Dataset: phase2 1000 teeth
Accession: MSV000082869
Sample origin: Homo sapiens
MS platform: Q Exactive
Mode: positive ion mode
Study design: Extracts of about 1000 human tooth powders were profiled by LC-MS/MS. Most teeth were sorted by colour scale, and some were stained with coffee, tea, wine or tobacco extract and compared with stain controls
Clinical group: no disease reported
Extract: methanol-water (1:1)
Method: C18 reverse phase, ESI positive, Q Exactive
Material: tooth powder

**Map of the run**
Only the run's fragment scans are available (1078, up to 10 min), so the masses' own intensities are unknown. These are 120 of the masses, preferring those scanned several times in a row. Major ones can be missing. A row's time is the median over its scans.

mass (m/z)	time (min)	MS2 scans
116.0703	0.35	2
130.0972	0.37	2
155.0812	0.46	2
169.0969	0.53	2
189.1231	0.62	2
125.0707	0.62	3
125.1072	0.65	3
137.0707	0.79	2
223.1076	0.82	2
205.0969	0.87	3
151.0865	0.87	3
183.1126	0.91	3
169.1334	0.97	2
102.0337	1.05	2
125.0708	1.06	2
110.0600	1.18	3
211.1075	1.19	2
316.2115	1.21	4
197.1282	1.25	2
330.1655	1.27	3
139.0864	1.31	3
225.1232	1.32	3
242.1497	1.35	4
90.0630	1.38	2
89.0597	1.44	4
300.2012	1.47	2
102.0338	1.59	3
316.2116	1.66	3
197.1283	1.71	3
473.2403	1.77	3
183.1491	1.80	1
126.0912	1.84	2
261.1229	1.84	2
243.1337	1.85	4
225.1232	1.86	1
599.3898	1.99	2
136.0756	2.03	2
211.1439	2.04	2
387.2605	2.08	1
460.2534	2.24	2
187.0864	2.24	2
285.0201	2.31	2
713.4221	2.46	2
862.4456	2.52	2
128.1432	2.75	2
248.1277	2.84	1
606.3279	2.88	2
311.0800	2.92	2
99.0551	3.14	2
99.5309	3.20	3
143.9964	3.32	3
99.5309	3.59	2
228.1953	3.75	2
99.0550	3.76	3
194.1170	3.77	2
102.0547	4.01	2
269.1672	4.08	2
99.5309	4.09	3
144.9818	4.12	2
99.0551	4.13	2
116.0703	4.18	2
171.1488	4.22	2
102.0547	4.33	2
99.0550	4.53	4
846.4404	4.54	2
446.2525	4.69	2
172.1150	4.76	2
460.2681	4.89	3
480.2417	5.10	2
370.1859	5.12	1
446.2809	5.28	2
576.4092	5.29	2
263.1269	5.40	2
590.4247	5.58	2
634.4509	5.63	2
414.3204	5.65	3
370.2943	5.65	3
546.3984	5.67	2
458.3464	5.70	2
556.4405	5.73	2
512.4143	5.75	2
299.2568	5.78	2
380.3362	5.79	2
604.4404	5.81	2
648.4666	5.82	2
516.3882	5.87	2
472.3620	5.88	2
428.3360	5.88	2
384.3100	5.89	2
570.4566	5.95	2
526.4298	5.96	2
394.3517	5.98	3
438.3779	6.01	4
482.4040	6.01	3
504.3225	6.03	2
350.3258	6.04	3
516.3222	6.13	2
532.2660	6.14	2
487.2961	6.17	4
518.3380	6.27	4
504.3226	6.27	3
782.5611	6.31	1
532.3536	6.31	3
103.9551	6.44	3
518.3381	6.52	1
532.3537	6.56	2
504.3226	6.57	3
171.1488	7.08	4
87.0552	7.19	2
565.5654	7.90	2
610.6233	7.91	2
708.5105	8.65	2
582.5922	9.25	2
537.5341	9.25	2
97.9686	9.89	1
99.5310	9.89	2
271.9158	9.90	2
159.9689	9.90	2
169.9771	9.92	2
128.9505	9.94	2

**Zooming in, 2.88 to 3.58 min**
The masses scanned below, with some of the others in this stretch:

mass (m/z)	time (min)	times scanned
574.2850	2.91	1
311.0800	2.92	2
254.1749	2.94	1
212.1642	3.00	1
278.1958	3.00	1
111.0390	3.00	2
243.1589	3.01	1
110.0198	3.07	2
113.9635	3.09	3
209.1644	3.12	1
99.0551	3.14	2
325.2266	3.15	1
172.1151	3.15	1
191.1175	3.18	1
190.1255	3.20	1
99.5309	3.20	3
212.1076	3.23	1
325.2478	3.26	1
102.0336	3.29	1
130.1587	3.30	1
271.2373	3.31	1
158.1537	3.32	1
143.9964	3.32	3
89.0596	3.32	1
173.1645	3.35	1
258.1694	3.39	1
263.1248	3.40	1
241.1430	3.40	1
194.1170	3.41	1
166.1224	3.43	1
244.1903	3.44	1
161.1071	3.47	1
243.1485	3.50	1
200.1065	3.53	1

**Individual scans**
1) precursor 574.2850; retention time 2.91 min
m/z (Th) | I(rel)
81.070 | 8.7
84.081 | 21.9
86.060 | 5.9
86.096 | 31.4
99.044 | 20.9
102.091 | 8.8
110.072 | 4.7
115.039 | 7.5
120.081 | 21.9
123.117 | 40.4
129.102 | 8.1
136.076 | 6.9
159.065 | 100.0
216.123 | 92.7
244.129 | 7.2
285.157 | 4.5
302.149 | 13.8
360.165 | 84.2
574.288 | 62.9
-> Tentative composition C27H44NO12+.
Peak formulas, by exact mass:
  81.070 = C6H9+
  84.081 = C5H10N+
  86.060 = C4H8NO+
  86.096 = C5H12N+
  99.044 = C5H7O2+
  102.091 = C5H12NO+
  115.039 = C5H7O3+
  120.081 = C8H10N+
  123.117 = C9H15+
  136.076 = C8H10NO+
  159.065 = C7H11O4+
  216.123 = C10H18NO4+
  360.165 = C16H26NO8+
  574.288 = precursor

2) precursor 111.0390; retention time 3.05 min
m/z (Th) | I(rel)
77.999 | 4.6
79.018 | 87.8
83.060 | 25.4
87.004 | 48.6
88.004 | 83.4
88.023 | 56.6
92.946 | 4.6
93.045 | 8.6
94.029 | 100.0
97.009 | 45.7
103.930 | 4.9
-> Formula: undetermined. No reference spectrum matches.

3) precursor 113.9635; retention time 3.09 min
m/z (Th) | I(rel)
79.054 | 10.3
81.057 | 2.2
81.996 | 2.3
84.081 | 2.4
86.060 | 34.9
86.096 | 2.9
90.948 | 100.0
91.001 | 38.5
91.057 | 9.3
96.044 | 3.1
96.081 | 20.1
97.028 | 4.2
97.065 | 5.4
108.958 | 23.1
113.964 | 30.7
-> Formula: undetermined. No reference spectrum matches.

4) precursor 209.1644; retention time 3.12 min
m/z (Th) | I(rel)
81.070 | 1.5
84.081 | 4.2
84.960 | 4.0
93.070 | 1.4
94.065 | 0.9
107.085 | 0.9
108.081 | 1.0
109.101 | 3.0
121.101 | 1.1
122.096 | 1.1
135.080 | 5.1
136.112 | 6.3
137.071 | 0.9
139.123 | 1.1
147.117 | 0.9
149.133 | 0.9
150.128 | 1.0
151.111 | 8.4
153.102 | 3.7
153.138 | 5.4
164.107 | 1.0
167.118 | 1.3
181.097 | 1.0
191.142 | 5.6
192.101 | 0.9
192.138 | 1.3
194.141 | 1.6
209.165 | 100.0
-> C12H21N2O+; most likely C12H20N2O as [M+H]+. No structure assigned.
Peak formulas, by exact mass:
  81.070 = C6H9+ loss of C6H12N2O
  84.081 = C5H10N+ loss of C7H11NO
  93.070 = C7H9+ loss of C5H12N2O
  94.065 = C6H8N+ loss of C6H13NO
  107.085 = C8H11+ loss of C4H10N2O
  108.081 = C7H10N+ loss of C5H11NO
  109.101 = C8H13+ loss of C4H8N2O
  121.101 = C9H13+ loss of C3H8N2O
  122.096 = C8H12N+ loss of C4H9NO
  135.080 = C9H11O+ loss of C3H10N2
  136.112 = C9H14N+ loss of C3H7NO
  137.071 = C7H9N2O+ loss of C5H12
  139.123 = C8H15N2+ loss of C4H6O
  147.117 = C11H15+ loss of CH6N2O
  149.133 = C11H17+ loss of CH4N2O
  150.128 = C10H16N+ loss of C2H5NO
  151.111 = C10H15O+ loss of C2H6N2
  153.102 = C8H13N2O+ loss of C4H8
  153.138 = C9H17N2+ loss of C3H4O
  164.107 = C10H14NO+ loss of C2H7N
  167.118 = C9H15N2O+ loss of C3H6
  192.138 = C12H18NO+ loss of NH3
  194.141 = C11H18N2O+•
  209.165 = precursor

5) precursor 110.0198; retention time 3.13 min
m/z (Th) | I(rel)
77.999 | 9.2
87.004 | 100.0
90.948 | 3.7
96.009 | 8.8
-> Likely inorganic or metal-containing ion.

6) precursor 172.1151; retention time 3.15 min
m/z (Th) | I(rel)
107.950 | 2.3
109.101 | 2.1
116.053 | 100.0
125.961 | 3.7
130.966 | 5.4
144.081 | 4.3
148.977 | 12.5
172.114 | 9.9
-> C9H18NS+; most likely C9H17NS as [M+H]+. No structure assigned.
Peak formulas, by exact mass:
  116.053 = C5H10NS+ loss of C4H8
  172.114 = precursor
Candidates for C9H17NS [M+H]+, with the chance of each:
  CC1=NC(CC(C)C)SC1C: 0.07
  CCC(C)CCCCN=C=S (in silico): 0.03
  none of these: 0.90

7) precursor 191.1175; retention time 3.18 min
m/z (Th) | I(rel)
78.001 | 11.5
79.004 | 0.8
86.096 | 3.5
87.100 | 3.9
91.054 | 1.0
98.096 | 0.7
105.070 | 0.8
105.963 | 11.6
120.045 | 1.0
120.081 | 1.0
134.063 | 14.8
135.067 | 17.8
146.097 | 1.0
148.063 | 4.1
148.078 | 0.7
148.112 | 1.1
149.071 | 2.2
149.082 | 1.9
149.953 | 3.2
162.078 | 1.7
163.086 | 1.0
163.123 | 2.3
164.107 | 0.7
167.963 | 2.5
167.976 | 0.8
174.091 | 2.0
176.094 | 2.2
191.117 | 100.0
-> Ion formula C11H15N2O+; adduct and structure open.

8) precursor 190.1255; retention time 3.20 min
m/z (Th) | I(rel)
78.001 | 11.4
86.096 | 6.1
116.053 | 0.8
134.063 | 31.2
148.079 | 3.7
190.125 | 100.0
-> C9H20NOS+; most likely C9H19NOS as [M+H]+. No structure assigned.
Peak formulas, by exact mass:
  78.001 = CH4NOS+ loss of C8H16
  86.096 = C5H12N+ loss of C4H8OS
  134.063 = C5H12NOS+ loss of C4H8
  148.079 = C6H14NOS+ loss of C3H6
  190.125 = precursor

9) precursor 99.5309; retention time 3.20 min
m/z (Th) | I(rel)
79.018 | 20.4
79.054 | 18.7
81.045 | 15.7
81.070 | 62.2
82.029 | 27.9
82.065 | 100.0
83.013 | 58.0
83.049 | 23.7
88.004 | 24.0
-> Formula: undetermined. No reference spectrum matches.

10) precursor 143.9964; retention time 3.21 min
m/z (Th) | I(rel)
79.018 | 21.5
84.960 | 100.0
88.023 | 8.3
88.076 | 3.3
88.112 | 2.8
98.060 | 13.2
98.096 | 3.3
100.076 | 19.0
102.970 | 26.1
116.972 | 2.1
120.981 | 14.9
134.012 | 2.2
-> Reads as calcium adduct ion (CaC3H6NO3+).

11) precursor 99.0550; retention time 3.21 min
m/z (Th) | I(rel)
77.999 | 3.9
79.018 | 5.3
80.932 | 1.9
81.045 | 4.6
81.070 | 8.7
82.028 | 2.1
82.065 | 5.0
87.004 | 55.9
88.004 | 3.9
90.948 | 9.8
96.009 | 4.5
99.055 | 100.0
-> Ion formula C4H7N2O+; adduct and structure open. This scan alone may not settle the call.

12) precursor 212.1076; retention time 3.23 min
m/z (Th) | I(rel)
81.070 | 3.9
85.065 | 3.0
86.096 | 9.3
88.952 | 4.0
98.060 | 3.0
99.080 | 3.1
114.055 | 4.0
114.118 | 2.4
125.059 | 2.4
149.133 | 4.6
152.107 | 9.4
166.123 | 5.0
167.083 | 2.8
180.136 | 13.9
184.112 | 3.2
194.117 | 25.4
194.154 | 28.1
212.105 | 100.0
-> Appears at about the same time as scan 8, and the two masses fit one molecule, C9H19NOS, as [M+H]+ there and [M+Na]+ here. Going by this scan only: Losses from the precursor: CO to 184.112. Fragments with one fitting formula: 149.133 C11H17+, 86.096 C5H12N+. Formula: undetermined. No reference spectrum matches.

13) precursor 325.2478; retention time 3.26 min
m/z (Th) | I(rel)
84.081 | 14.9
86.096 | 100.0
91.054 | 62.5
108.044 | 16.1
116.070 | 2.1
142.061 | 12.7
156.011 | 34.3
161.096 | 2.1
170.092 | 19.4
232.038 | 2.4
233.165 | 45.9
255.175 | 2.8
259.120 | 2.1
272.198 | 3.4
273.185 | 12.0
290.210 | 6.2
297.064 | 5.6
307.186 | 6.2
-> Tentative composition C18H33N2O3+. Another ion of the same compound would help confirm this.
Peak formulas, by exact mass:
  84.081 = C5H10N+
  86.096 = C5H12N+
  91.054 = C7H7+
  108.044 = C6H6NO+
  290.210 = C18H28NO2+ loss of H2O + NH3

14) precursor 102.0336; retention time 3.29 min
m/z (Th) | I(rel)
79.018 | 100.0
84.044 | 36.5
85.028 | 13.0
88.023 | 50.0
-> Formula: undetermined. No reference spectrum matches.

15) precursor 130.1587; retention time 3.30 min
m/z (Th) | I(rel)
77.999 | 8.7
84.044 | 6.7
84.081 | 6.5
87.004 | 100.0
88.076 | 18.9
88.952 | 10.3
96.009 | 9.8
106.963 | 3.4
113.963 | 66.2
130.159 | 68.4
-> Tentative composition C8H20N+. May be an in-source fragment. Much of the strong signal is not assigned to this ion.

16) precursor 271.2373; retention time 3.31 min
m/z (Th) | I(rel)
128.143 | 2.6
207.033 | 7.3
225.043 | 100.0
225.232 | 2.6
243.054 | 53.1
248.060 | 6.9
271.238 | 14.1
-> Ion formula C15H31N2O2+; adduct and structure open. This scan alone may not settle the call. Much of the strong signal is not assigned to this ion.

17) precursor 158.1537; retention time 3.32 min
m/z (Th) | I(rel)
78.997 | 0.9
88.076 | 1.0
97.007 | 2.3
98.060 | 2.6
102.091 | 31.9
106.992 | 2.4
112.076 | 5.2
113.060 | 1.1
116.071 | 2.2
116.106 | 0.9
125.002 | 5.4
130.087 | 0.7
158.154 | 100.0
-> C9H20NO+; most likely C9H19NO as [M+H]+. No structure assigned. This scan alone may not settle the call.
Peak formulas, by exact mass:
  102.091 = C5H12NO+ loss of C4H8
  158.154 = precursor

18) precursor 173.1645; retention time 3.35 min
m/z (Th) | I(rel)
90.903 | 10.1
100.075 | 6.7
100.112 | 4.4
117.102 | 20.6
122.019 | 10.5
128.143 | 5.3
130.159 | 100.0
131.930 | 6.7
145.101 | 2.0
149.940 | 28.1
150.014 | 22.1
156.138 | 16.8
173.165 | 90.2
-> Tentatively 1,1-dibutylurea, CCCCN(CCCC)C(N)=O (C9H20N2O, [M+H]+). Class: Organic carbonic acids and derivatives.
Peak formulas, by exact mass:
  100.075 = C5H10NO+ loss of C4H11N
  100.112 = C6H14N+ loss of C3H7NO
  117.102 = C5H13N2O+ loss of C4H8
  128.143 = C8H18N+ loss of CH3NO
  130.159 = C8H20N+ loss of HNCO
  156.138 = C9H18NO+ loss of NH3
  173.165 = precursor
Candidates for C9H20N2O [M+H]+, with the chance of each:
  1,1-dibutylurea, CCCCN(CCCC)C(N)=O: 0.53
  none of these: 0.47

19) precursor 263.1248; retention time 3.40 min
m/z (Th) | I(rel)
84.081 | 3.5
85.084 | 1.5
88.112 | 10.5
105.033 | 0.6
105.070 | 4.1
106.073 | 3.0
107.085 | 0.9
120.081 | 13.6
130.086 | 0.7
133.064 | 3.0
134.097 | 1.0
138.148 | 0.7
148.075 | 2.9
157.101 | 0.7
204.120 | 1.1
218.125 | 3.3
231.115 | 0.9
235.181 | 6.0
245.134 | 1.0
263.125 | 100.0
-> Fragments with one fitting formula: 130.086 C6H12NO2+, 120.081 C8H10N+, 107.085 C8H11+, 105.070 C8H9+, 88.112 C5H14N+, 84.081 C5H10N+. Formula: undetermined. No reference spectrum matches.

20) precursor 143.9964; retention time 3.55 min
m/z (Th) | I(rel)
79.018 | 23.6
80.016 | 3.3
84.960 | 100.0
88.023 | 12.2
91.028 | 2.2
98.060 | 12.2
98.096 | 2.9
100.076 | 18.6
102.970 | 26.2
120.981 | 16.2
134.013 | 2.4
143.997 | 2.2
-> Reads as calcium adduct ion (CaC3H6NO3+).

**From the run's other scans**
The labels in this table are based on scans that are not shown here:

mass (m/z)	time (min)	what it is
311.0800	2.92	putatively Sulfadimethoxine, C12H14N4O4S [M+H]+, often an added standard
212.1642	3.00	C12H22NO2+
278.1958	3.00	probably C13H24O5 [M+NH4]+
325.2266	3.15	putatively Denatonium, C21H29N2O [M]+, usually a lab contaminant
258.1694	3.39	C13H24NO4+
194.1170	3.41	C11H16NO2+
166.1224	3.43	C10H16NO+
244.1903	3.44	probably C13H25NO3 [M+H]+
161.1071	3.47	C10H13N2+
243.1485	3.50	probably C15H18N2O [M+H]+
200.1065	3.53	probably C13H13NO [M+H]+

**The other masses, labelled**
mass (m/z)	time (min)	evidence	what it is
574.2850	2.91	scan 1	tentatively C27H44NO12+
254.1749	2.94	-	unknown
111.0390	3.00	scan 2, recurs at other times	unknown (perhaps background, or a peak's tail)
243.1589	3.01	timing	probably [M+H-H2O]+ of the molecule that gives 278.1958 (C13H24O5)
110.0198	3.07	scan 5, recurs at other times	probably an inorganic or metal-containing ion (perhaps background, or a peak's tail)
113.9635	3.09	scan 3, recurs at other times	unknown (perhaps background, or a peak's tail)
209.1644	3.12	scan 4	probably C12H20N2O [M+H]+
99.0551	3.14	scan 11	probably C4H7N2O+
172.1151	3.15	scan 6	probably C9H17NS [M+H]+
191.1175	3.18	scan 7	probably C11H15N2O+
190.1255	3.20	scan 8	probably C9H19NOS [M+H]+
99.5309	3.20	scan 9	unknown
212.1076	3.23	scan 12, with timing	probably [M+Na]+ of the molecule that gives 190.1255 (C9H19NOS)
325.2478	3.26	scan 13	tentatively C18H33N2O3+
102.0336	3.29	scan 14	unknown
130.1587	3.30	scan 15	tentatively C8H20N+ (the spectrum may be mixed)
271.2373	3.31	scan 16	probably C15H31N2O2+ (the spectrum may be mixed)
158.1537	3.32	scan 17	probably C9H19NO [M+H]+
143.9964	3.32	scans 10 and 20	probably a calcium adduct ion
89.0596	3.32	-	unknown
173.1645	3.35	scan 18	tentatively 1,1-dibutylurea, C9H20N2O [M+H]+
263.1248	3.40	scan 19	unknown
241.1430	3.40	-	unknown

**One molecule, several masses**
- At 3.00 min, 2 masses probably come from one molecule, C13H24O5: 278.1958 [M+NH4]+ and 243.1589 [M+H-H2O]+.
- At 3.20 min, 2 masses probably come from one molecule, C9H19NOS: 190.1255 [M+H]+ and 212.1076 [M+Na]+.